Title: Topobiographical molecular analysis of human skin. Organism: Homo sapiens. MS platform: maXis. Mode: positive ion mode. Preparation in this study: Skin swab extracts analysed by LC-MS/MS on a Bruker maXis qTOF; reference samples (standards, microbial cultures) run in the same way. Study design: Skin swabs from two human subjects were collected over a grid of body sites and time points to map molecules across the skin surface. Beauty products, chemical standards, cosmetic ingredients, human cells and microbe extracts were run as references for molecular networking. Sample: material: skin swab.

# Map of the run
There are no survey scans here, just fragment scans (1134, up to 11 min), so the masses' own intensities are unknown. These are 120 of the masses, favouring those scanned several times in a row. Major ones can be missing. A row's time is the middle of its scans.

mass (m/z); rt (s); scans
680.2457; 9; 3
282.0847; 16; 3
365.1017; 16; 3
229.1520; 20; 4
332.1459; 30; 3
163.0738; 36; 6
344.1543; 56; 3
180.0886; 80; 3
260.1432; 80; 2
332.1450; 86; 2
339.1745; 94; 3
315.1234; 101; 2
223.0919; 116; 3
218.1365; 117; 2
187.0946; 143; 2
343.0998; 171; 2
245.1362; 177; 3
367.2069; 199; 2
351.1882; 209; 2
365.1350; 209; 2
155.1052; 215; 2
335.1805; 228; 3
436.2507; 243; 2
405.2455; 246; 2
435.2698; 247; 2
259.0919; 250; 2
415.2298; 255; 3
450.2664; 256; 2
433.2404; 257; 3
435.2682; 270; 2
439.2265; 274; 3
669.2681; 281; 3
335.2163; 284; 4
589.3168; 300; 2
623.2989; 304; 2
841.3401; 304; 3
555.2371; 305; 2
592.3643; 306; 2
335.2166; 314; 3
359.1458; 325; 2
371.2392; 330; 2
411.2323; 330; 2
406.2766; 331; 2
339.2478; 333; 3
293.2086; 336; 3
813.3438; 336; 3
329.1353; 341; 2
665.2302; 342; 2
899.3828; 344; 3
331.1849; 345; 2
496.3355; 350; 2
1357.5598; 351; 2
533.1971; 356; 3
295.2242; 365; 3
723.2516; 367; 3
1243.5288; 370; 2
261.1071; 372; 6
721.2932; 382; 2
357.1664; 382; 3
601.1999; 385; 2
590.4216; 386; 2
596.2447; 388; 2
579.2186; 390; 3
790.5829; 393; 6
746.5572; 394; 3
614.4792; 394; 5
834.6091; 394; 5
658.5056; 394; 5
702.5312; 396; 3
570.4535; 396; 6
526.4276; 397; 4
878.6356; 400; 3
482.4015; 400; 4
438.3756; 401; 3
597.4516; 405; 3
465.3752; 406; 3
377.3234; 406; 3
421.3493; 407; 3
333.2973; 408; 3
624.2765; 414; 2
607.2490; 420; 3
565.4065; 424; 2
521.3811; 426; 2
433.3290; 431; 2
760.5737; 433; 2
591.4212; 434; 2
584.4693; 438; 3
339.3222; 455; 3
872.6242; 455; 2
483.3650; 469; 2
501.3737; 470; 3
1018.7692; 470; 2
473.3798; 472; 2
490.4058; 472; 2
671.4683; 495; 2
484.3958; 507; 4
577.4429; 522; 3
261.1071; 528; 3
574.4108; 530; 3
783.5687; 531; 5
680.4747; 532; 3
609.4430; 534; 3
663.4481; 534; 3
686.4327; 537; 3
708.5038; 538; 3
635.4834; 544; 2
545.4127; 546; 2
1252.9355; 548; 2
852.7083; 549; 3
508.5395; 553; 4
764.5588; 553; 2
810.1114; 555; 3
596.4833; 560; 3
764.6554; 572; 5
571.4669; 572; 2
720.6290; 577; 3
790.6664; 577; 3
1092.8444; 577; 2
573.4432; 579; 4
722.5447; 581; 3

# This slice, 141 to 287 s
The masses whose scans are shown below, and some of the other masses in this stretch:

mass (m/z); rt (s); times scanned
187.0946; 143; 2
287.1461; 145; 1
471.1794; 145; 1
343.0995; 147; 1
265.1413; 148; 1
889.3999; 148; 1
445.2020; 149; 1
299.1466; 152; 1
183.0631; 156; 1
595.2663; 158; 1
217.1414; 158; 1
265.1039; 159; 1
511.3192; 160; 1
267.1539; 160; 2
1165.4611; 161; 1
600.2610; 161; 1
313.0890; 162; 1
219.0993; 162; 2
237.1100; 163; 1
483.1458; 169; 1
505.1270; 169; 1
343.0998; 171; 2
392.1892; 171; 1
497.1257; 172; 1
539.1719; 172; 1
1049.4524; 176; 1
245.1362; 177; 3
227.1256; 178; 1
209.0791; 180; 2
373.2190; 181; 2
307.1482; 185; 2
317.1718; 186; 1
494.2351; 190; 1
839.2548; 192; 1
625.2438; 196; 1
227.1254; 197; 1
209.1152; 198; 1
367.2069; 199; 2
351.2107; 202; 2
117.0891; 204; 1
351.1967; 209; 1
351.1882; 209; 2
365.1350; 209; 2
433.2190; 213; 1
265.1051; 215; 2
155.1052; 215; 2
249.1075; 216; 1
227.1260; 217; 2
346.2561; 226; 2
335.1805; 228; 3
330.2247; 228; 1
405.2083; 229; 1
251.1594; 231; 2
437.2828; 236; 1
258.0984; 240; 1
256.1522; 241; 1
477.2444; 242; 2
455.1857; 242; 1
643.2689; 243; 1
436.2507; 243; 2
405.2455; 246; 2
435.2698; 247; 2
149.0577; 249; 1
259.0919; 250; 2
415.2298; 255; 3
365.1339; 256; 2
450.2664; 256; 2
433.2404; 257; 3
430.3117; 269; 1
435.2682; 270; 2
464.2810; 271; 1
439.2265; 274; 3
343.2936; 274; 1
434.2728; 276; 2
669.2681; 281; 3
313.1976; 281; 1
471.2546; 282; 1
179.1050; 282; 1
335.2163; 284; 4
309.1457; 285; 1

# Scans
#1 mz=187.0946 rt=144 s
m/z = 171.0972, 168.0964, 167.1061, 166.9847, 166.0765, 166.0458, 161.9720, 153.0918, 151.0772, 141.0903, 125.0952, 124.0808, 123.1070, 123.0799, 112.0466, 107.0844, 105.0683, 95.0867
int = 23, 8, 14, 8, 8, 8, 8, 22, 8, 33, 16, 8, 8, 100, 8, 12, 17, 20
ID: Best ion formula, uncertain: C9H15O4+. Confidence 0.81.
Possible structures for C9H14O4 [M+H]+ (probability): 10% 2-(2-methylbutylidene)butanedioic acid, CCC(C)C=C(CC(=O)O)C(=O)O | 4% 5-(2-Methylpropyl)tetrahydro-2-oxo-3-furancarboxylic acid, CC(C)CC1CC(C(=O)O)C(=O)O1 | 86% something else
Peaks: 95.0867 C7H11+ (C2H4O4 lost) | 105.0683 C8H9+ | 107.0844 C8H11+ (CH4O4 lost) | 123.0799 C8H11O+ (CH2O2 + H2O lost) | 125.0952 C8H13O+ (CH2O3 lost) | 141.0903 C8H13O2+ (CH2O2 lost)

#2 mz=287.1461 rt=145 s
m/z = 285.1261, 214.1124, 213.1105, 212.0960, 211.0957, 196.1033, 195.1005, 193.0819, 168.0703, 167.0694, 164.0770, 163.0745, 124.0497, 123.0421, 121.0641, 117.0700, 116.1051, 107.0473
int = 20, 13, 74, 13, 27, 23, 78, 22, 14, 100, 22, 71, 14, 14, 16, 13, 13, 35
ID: Tentatively COc1cc(CCCO)cc(OC)c1OC(CO)CO (C14H22O6, [M+H]+). A better scan would help confirm this. Confidence 0.59.
Possible structures for C14H22O6 [M+H]+ (probability): 59% COc1cc(CCCO)cc(OC)c1OC(CO)CO | 41% something else
Peaks: 107.0473 C7H7O+ | 117.0700 C9H9+ | 121.0641 C8H9O+ | 123.0421 C7H7O2+ | 167.0694 C9H11O3+ | 195.1005 C11H15O3+ (C3H8O3 lost) | 211.0957 C11H15O4+ (C3H8O2 lost) | 213.1105 C11H17O4+ (C3H6O2 lost)

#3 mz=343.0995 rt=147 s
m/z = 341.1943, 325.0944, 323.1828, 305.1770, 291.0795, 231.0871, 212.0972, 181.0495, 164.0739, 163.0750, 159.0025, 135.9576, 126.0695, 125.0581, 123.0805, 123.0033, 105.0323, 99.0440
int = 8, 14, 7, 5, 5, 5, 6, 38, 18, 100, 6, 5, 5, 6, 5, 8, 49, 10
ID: Best ion formula, uncertain: C15H19O9+. A better scan would help confirm this. Confidence 0.72.
Possible structures for C15H20O10 [M+H-H2O]+ (probability): 26% COc1cc(C(=O)OCC2OC(O)C(O)C(O)C2O)cc(OC)c1O | 5% Benzoic acid + 1O, 2MeO, O-Hex, COc1cc(C(=O)OC2OC(CO)C(O)C(O)C2O)cc(OC)c1O | 69% something else
Peaks: 99.0440 C5H7O2+ | 105.0323 C7H5O+ | 123.0805 C8H11O+ | 125.0581 C7H9O2+ | 163.0750 C10H11O2+ | 181.0495 C9H9O4+ | 231.0871 C10H15O6+

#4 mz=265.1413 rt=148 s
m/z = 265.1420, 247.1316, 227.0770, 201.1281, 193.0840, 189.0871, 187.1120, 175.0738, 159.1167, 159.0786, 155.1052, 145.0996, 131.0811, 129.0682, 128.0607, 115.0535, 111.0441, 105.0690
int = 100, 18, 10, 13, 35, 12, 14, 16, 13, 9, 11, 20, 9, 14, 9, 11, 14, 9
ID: Best ion formula, uncertain: C15H21O4+. Confidence 0.85.
Possible structures for C15H20O4 [M+H]+ (probability): 21% 14-Hydroxy-Parthenolide, C=C1C(=O)OC2C1CCC(CO)=CCCC1(C)OC21 | 79% something else
Peaks: 105.0690 C8H9+ | 111.0441 C6H7O2+ | 115.0535 C9H7+ | 129.0682 C10H9+ | 145.0996 C11H13+ | 155.1052 C9H15O2+ | 159.0786 C11H11O+ | 159.1167 C12H15+ | 175.0738 C11H11O2+ (C4H10O2 lost) | 187.1120 C13H15O+ (C2H6O3 lost) | 193.0840 C11H13O3+ (C4H8O lost) | 201.1281 C14H17O+ (CH2O2 + H2O lost) | 247.1316 C15H19O3+ (H2O lost) | 265.1420 C15H21O4+ (precursor)

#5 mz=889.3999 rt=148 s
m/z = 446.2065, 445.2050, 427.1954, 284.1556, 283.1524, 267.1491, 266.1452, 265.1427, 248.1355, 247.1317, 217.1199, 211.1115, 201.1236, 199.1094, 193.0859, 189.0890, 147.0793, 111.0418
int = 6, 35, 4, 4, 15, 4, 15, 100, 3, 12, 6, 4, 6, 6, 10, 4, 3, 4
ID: Best ion formula, uncertain: C42H65O20+. Confidence 0.68.
Peaks: 111.0418 C6H7O2+ | 193.0859 C11H13O3+ | 199.1094 C14H15O+ | 211.1115 C15H15O+ | 217.1199 C14H17O2+ | 247.1317 C15H19O3+ | 265.1427 C15H21O4+ | 283.1524 C15H23O5+ | 445.2050 C21H33O10+

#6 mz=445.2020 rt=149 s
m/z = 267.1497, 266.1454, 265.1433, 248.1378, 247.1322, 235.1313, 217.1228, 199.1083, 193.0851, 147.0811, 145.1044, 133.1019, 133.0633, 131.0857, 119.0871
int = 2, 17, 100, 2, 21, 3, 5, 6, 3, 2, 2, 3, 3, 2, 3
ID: Tentatively dihydrophaseic acid 4-O-glucoside, CC(C=CC1(O)C2(C)COC1(C)CC(OC1OC(CO)C(O)C(O)C1O)C2)=CC(=O)O or a related isomer (C21H32O10, [M+H]+). Confidence 0.70.
Peaks: 199.1083 C14H15O+ | 217.1228 C14H17O2+ | 247.1322 C15H19O3+ | 265.1433 C15H21O4+

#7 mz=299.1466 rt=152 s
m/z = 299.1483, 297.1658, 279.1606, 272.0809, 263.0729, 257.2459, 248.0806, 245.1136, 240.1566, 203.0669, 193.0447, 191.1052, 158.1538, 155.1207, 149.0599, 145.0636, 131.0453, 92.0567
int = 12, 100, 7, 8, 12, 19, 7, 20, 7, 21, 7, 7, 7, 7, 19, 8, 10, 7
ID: Best ion formula, uncertain: C15H23O6+. A better scan would help confirm this. Some main peaks are unassigned, so the spectrum may be mixed.

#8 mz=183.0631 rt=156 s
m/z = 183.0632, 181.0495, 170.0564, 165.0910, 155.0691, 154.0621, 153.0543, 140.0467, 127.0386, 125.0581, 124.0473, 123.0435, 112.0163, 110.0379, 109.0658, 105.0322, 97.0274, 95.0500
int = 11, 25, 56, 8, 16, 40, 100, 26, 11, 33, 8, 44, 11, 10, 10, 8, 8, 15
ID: Best ion formula, uncertain: C9H11O4+. A better scan would help confirm this. Confidence 0.65.
Possible structures for C9H10O4 [M+H]+ (probability): 27% Syringaldehyde, COc1cc(C=O)cc(OC)c1O | 73% something else
Peaks: 95.0500 C6H7O+ (C3H4O3 lost) | 97.0274 C5H5O2+ (C4H6O2 lost) | 105.0322 C7H5O+ (C2H6O3 lost) | 109.0658 C7H9O+ (C2H2O3 lost) | 123.0435 C7H7O2+ (C2H4O2 lost) | 125.0581 C7H9O2+ (C2H2O2 lost) | 127.0386 C6H7O3+ (C3H4O lost) | 153.0543 C8H9O3+ (CH2O lost) | 155.0691 C8H11O3+ (CO lost) | 183.0632 C9H11O4+ (precursor)

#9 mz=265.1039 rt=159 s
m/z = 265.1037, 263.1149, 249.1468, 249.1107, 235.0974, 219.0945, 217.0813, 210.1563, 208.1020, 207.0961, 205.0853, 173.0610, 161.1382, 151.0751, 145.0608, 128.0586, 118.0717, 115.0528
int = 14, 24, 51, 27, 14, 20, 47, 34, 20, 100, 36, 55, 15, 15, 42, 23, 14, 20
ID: Best ion formula, uncertain: C14H17O5+. A better scan would help confirm this. Some main peaks are unassigned, so the spectrum may be mixed.

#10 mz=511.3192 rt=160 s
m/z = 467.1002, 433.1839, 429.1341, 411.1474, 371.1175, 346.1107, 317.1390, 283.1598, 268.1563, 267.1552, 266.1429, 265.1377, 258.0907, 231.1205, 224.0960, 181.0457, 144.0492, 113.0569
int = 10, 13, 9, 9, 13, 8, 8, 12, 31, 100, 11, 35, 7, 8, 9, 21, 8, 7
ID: Best ion formula, uncertain: C26H48NaO8+. Another ion of the same compound would help confirm this. Confidence 0.58.
Peaks: 113.0569 C4H10NaO2+ | 181.0457 C7H10NaO4+ | 265.1377 C13H22NaO4+

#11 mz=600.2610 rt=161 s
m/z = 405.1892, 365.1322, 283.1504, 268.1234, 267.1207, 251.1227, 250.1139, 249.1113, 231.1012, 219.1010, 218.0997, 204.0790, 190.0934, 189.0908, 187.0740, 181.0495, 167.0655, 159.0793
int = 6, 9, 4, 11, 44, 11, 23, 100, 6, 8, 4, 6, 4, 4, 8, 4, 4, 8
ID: Tentatively Lyoniresinol 9'-glucoside, COc1cc(C2c3c(cc(OC)c(O)c3OC)CC(CO)C2COC2OC(CO)C(O)C(O)C2O)cc(OC)c1O or a related isomer (C28H38O13, [M+NH4]+). Confidence 0.54.
Peaks: 159.0793 C11H11O+ | 187.0740 C12H11O2+ | 204.0790 C15H10N+ | 218.0997 C9H16NO5+ | 219.1010 C13H15O3+ | 231.1012 C14H15O3+ | 249.1113 C14H17O4+ | 267.1207 C14H19O5+ | 283.1504 C15H23O5+ | 405.1892 C22H29O7+

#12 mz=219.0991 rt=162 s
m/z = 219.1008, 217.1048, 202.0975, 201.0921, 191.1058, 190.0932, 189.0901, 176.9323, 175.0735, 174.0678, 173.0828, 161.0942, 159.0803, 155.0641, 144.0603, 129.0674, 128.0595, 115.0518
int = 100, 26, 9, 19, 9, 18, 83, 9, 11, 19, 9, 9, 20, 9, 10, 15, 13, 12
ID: Ion formula C13H15O3+; adduct and structure open. A better scan would help confirm this. Confidence 0.97.
Peaks: 115.0518 C9H7+ | 129.0674 C10H9+ (C3H6O3 lost) | 159.0803 C11H11O+ (C2H4O2 lost) | 161.0942 C11H13O+ (C2H2O2 lost) | 175.0735 C11H11O2+ (C2H4O lost) | 189.0901 C12H13O2+ (CH2O lost) | 191.1058 C12H15O2+ (CO lost) | 201.0921 C13H13O2+ (H2O lost) | 219.1008 C13H15O3+ (precursor)

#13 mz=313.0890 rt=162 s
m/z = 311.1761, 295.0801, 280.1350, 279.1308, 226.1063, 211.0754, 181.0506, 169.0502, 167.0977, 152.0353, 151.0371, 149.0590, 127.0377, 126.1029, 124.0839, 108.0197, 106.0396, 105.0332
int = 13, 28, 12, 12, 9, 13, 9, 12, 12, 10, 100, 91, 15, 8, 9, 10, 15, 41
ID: Best ion formula, uncertain: C14H17O8+. A better scan would help confirm this. Confidence 0.68.
Peaks: 105.0332 C7H5O+ | 127.0377 C6H7O3+ | 149.0590 C9H9O2+ | 151.0371 C8H7O3+ | 169.0502 C8H9O4+ | 181.0506 C9H9O4+ | 295.0801 C14H15O7+ (H2O lost)

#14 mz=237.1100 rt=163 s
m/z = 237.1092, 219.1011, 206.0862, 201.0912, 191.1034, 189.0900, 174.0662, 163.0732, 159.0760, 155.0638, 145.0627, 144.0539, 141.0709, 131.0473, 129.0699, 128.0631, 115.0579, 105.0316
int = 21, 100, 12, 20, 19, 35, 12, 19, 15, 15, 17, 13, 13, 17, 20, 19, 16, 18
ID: Best ion formula, uncertain: C13H17O4+. Confidence 0.60.
Possible structures for C13H16O4 [M+H]+ (probability): 14% CCc1c(OC)cc2c(c1O)C(=O)CCC2O | 86% something else
Peaks: 105.0316 C7H5O+ | 129.0699 C10H9+ | 131.0473 C9H7O+ | 141.0709 C11H9+ | 145.0627 C10H9O+ (C3H8O3 lost) | 163.0732 C10H11O2+ (C3H6O2 lost) | 189.0900 C12H13O2+ (CH4O2 lost) | 191.1034 C12H15O2+ (CH2O2 lost) | 201.0912 C13H13O2+ (2 H2O lost) | 219.1011 C13H15O3+ (H2O lost) | 237.1092 C13H17O4+ (precursor)

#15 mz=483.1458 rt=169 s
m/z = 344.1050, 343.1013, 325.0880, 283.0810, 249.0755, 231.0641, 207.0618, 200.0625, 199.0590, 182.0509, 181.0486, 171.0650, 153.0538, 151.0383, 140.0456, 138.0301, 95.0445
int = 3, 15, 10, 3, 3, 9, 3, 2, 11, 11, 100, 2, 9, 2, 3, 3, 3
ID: Tentatively 4-Hydroxy-2-methoxyphenol 1-O-(6-O-syringoyl)glucoside, COc1cc(O)ccc1OC1OC(COC(=O)c2cc(OC)c(O)c(OC)c2)C(O)C(O)C1O or a related isomer (C22H26O12, [M+H]+). Confidence 0.51.
Possible structures for C22H26O12 [M+H]+ (probability): 20% 4-Hydroxy-2-methoxyphenol 1-O-(6-O-syringoyl)glucoside, COc1cc(O)ccc1OC1OC(COC(=O)c2cc(OC)c(O)c(OC)c2)C(O)C(O)C1O | 11% COc1cc(OC2OC(COC(=O)c3cc(OC)c(O)c(OC)c3)C(O)C(O)C2O)ccc1O | 69% something else
Peaks: 153.0538 C8H9O3+ | 181.0486 C9H9O4+ | 199.0590 C9H11O5+ | 231.0641 C13H11O4+ | 325.0880 C15H17O8+ | 343.1013 C15H19O9+

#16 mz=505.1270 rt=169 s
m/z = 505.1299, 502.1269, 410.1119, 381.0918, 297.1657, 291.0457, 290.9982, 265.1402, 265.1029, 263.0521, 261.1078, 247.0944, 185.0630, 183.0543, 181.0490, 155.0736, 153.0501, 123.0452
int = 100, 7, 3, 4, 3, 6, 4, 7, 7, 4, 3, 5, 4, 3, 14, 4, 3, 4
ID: Elutes with scan 15, and the two masses fit one molecule, C22H26O12, as [M+H]+ there and [M+Na]+ here. That would make the ion C22H26NaO12+.
Peaks: 123.0452 C7H7O2+ | 153.0501 C6H10NaO3+ | 181.0490 C9H9O4+ | 185.0630 C5H13O7+ | 290.9982 C9H7O11+ | 505.1299 C22H26NaO12+ (precursor)

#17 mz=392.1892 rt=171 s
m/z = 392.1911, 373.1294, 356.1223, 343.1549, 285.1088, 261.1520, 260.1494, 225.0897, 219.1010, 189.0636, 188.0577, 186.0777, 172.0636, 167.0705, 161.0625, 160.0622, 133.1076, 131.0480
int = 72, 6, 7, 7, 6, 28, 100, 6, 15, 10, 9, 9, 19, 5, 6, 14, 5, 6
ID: Likely formula C18H25N5O5 ([M+H]+, ion C18H26N5O5+). A better scan would help confirm this. Confidence 0.85.
Possible structures for C18H25N5O5 [M+H]+ (probability): 16% CCCCCC(O)c1cnc2c3ncn(C4OC(CO)C(O)C4O)c3ncn12 (in silico) | 9% CCCCCC(O)C#Cc1nc(N)c2ncn(C3OC(CO)C(O)C3O)c2n1 | 75% something else
Peaks: 131.0480 C9H7O+ | 133.1076 C4H13N4O+ | 167.0705 C9H11O3+ | 189.0636 C10H9N2O2+ | 219.1010 C13H15O3+ | 225.0897 C15H13O2+ | 260.1494 C13H18N5O+ | 392.1911 C18H26N5O5+ (precursor)

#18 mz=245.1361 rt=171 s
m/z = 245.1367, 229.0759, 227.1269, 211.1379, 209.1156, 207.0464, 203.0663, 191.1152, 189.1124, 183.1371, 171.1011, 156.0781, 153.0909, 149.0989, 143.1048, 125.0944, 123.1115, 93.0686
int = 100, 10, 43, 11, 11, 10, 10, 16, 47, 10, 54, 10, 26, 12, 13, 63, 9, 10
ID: Best ion formula, uncertain: C12H21O5+. A better scan would help confirm this. Confidence 0.77.
Peaks: 93.0686 C7H9+ | 125.0944 C8H13O+ | 143.1048 C8H15O2+ | 153.0909 C9H13O2+ (C3H8O3 lost) | 171.1011 C9H15O3+ (C3H6O2 lost) | 183.1371 C11H19O2+ (CH2O3 lost) | 189.1124 C9H17O4+ (C3H4O lost) | 209.1156 C12H17O3+ (2 H2O lost) | 227.1269 C12H19O4+ (H2O lost) | 245.1367 C12H21O5+ (precursor)

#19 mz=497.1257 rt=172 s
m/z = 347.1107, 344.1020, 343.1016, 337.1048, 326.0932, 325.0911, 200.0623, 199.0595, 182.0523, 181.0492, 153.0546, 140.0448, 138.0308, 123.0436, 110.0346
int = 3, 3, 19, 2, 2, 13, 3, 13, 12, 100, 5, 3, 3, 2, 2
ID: Tentatively COc1cc(C(=O)OCC2OC(Oc3cc(C(=O)O)ccc3O)C(O)C(O)C2O)cc(OC)c1O or a related isomer (C22H24O13, [M+H]+). Confidence 0.53. Class: Tannins.
Peaks: 153.0546 C8H9O3+ | 181.0492 C9H9O4+ | 199.0595 C9H11O5+ | 325.0911 C15H17O8+ | 343.1016 C15H19O9+

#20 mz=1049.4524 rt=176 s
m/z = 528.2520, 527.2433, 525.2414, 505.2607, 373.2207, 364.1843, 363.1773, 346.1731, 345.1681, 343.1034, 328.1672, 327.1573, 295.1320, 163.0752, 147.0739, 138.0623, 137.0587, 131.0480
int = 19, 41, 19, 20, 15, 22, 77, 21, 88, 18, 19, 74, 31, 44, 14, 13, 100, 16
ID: Ion formula C52H73O22+; adduct and structure open. A better scan would help confirm this. Confidence 0.95.
Peaks: 131.0480 C9H7O+ | 137.0587 C8H9O2+ | 163.0752 C10H11O2+ | 295.1320 C19H19O3+ | 327.1573 C20H23O4+ | 343.1034 C15H19O9+ | 345.1681 C20H25O5+ | 363.1773 C20H27O6+ | 373.2207 C19H33O7+

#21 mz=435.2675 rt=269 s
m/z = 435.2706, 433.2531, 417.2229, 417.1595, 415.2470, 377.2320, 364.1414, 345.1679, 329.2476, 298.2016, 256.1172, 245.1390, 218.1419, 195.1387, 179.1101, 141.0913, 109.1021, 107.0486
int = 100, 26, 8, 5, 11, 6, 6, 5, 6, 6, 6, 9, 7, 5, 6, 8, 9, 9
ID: Best ion formula, uncertain: C23H40NaO6+. Another ion of the same compound would help confirm this.

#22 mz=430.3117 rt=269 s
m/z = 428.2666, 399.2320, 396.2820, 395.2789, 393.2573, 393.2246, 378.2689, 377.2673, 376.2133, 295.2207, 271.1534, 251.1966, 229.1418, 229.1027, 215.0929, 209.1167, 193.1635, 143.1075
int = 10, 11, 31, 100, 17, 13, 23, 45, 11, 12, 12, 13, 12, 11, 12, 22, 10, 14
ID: Best ion formula, uncertain: C23H44NO6+. A better scan would help confirm this. Confidence 0.72.
Peaks: 143.1075 C8H15O2+ | 209.1167 C12H17O3+ | 229.1418 C12H21O4+ | 251.1966 C16H27O2+ | 271.1534 C14H23O5+ | 377.2673 C23H37O4+ (2 H2O + NH3 lost) | 395.2789 C23H39O5+ (H2O + NH3 lost)

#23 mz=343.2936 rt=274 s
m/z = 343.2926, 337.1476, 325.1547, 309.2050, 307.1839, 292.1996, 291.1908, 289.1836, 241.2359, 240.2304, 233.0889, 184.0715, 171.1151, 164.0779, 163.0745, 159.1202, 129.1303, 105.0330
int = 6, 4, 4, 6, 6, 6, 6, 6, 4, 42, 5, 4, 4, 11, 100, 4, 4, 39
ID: Best ion formula, uncertain: C19H39N2O3+. A better scan would help confirm this. Confidence 0.82.
Peaks: 105.0330 C7H5O+ | 163.0745 C10H11O2+ | 171.1151 C13H15+ | 240.2304 C15H30NO+ | 343.2926 C19H39N2O3+ (precursor)

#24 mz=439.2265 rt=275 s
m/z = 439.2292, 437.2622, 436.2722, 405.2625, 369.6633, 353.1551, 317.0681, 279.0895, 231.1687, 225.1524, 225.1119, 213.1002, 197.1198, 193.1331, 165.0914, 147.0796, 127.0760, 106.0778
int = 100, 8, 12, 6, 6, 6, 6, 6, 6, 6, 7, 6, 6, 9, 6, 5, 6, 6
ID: Best ion formula, uncertain: C21H36NaO8+. Another ion of the same compound would help confirm this.

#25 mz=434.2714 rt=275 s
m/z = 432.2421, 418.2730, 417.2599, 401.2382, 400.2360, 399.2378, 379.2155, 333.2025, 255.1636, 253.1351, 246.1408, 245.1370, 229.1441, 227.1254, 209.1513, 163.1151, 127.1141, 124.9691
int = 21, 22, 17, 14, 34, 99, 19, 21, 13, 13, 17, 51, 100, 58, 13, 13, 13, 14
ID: Best ion formula, uncertain: C21H40NO8+.
Peaks: 209.1513 C13H21O2+ | 227.1254 C12H19O4+ | 229.1441 C12H21O4+ | 245.1370 C12H21O5+ | 333.2025 C20H29O4+ | 399.2378 C21H35O7+ (H2O + NH3 lost)

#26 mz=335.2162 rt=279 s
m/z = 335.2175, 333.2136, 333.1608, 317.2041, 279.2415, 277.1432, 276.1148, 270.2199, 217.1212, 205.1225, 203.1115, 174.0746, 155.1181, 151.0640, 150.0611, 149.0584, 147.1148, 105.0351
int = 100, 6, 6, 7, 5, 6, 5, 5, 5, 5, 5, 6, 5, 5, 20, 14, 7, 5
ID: Best ion formula, uncertain: C18H32NaO4+. Another ion of the same compound would help confirm this.

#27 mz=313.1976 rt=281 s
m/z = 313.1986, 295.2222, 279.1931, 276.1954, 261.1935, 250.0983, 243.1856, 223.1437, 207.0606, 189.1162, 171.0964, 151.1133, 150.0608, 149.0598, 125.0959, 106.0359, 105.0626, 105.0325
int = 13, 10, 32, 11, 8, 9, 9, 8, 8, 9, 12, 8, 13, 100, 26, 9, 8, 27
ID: Best ion formula, uncertain: C17H29O5+. A better scan would help confirm this. Confidence 0.81.
Possible structures for C17H28O5 [M+H]+ (probability): 25% Arteether, CCOC1OC2OC3(C)CCC4C(C)CCC(C1C)C24OO3 | 4% 7-O-methylkoninginin D, CCCCCCC(O)C1CC(OC)C2=C(O1)C(O)CCC2=O | 71% something else
Peaks: 105.0325 C7H5O+ | 125.0959 C8H13O+ | 149.0598 C9H9O2+ | 313.1986 C17H29O5+ (precursor)

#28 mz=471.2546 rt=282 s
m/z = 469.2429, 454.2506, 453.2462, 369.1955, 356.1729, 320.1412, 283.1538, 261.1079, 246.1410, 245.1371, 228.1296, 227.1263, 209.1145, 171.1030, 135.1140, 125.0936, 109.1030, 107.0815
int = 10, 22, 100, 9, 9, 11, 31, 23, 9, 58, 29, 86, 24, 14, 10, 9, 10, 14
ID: Best ion formula, uncertain: C24H39O9+. Confidence 0.61.
Peaks: 125.0936 C8H13O+ | 209.1145 C12H17O3+ | 227.1263 C12H19O4+ | 245.1371 C12H21O5+ | 283.1538 C15H23O5+ | 453.2462 C24H37O8+ (H2O lost)

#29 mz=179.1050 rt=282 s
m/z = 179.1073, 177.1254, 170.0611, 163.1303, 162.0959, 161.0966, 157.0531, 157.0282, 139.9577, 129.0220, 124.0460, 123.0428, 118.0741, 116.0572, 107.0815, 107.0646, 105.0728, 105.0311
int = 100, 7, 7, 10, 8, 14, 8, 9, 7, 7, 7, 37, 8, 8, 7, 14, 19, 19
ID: Ion formula C11H15O2+; adduct and structure open. A better scan would help confirm this.

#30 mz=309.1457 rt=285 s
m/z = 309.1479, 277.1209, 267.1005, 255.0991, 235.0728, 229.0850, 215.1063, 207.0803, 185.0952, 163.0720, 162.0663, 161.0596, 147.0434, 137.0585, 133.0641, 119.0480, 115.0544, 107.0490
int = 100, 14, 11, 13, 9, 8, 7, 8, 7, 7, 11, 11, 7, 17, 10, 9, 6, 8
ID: Best ion formula, uncertain: C20H21O3+. A better scan would help confirm this. Confidence 0.70.
Peaks: 107.0490 C7H7O+ | 115.0544 C9H7+ | 119.0480 C8H7O+ | 133.0641 C9H9O+ | 137.0585 C8H9O2+ | 147.0434 C9H7O2+ | 161.0596 C10H9O2+ | 185.0952 C13H13O+ | 207.0803 C15H11O+ | 215.1063 C14H15O2+ (C6H6O lost) | 229.0850 C14H13O3+ (C6H8 lost) | 235.0728 C16H11O2+ (C4H10O lost) | 255.0991 C16H15O3+ (C4H6 lost) | 267.1005 C17H15O3+ (C3H6 lost) | 277.1209 C19H17O2+ (CH4O lost) | 309.1479 C20H21O3+ (precursor)

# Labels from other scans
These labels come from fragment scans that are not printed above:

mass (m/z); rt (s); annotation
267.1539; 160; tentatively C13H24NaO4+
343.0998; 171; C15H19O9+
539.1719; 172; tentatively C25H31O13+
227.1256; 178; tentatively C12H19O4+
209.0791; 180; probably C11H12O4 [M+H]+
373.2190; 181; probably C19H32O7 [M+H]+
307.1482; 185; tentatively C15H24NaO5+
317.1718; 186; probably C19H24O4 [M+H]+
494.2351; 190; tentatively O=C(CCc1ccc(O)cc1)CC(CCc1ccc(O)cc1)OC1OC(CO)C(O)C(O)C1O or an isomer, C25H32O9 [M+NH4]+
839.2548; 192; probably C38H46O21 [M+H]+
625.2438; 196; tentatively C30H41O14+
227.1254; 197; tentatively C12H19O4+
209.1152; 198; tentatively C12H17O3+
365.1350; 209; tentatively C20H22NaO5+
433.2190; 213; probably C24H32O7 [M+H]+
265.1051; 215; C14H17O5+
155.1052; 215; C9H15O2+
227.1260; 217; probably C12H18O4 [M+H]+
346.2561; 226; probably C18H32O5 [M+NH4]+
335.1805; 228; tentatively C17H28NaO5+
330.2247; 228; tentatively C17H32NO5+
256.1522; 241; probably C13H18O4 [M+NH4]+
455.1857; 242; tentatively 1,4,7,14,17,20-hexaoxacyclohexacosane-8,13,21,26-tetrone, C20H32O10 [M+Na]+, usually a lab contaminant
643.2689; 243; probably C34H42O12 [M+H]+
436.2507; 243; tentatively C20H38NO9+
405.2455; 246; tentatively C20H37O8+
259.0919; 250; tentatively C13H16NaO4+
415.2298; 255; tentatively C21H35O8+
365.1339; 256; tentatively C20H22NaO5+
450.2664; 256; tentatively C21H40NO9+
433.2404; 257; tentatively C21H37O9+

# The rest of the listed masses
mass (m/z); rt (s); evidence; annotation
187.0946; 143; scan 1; tentatively C9H15O4+
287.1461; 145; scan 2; tentatively COc1cc(CCCO)cc(OC)c1OC(CO)CO, C14H22O6 [M+H]+
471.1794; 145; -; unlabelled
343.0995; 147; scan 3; tentatively C15H19O9+
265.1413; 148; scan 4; tentatively C15H21O4+
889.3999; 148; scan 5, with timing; probably [2M+H]+ of the molecule that gives 445.2020 (tentatively dihydrophaseic acid 4-O-glucoside or an isomer)
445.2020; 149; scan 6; tentatively dihydrophaseic acid 4-O-glucoside or an isomer, C21H32O10 [M+H]+
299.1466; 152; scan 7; tentatively C15H23O6+ (the spectrum may be mixed)
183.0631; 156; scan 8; tentatively C9H11O4+
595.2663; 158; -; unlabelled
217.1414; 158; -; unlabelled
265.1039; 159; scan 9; tentatively C14H17O5+ (the spectrum may be mixed)
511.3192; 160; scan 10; tentatively C26H48NaO8+
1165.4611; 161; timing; probably [2M+H]+ of the molecule that gives 600.2610 (tentatively Lyoniresinol 9'-glucoside or an isomer)
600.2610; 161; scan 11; tentatively Lyoniresinol 9'-glucoside or an isomer, C28H38O13 [M+NH4]+
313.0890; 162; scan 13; tentatively C14H17O8+
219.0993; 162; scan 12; probably C13H15O3+
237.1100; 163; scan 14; tentatively C13H17O4+
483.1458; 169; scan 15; tentatively 4-Hydroxy-2-methoxyphenol 1-O-(6-O-syringoyl)glucoside or an isomer, C22H26O12 [M+H]+
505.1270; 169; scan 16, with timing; probably [M+Na]+ of the molecule that gives 483.1458 (C22H26O12)
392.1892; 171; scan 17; probably C18H25N5O5 [M+H]+
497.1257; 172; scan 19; tentatively COc1cc(C(=O)OCC2OC(Oc3cc(C(=O)O)ccc3O)C(O)C(O)C2O)cc(OC)c1O or an isomer, C22H24O13 [M+H]+
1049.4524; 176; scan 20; probably C52H73O22+
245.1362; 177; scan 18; tentatively C12H21O5+
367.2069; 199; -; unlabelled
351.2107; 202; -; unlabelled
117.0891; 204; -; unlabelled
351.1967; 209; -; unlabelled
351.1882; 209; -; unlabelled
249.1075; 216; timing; probably [M+Na]+ of the molecule that gives 227.1260 (C12H18O4)
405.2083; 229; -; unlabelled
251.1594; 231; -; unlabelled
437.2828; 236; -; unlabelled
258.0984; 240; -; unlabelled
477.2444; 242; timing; probably [2M+H]+ of the molecule that gives 256.1522 (C13H18O4)
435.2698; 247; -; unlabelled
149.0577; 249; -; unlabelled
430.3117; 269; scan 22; tentatively C23H44NO6+
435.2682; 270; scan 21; tentatively C23H40NaO6+
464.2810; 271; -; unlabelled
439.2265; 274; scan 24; tentatively C21H36NaO8+
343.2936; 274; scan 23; tentatively C19H39N2O3+
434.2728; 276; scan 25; tentatively C21H40NO8+
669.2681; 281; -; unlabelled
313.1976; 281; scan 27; tentatively C17H29O5+
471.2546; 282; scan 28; tentatively C24H39O9+
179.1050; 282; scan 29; probably C11H15O2+
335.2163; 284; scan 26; tentatively C18H32NaO4+
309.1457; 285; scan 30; tentatively C20H21O3+

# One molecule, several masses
- At 149 s, 2 masses probably come from one molecule, tentatively dihydrophaseic acid 4-O-glucoside or an isomer (C21H32O10): 445.2020 [M+H]+ and 889.3999 [2M+H]+.
- At 161 s, 2 masses probably come from one molecule, tentatively Lyoniresinol 9'-glucoside or an isomer (C28H38O13): 600.2610 [M+NH4]+ and 1165.4611 [2M+H]+.
- At 169 s, 2 masses probably come from one molecule, tentatively 4-Hydroxy-2-methoxyphenol 1-O-(6-O-syringoyl)glucoside or an isomer (C22H26O12): 483.1458 [M+H]+ and 505.1270 [M+Na]+.
- At 217 s, 2 masses probably come from one molecule, C12H18O4: 227.1260 [M+H]+ and 249.1075 [M+Na]+.
- At 241 s, 2 masses probably come from one molecule, C13H18O4: 256.1522 [M+NH4]+ and 477.2444 [2M+H]+.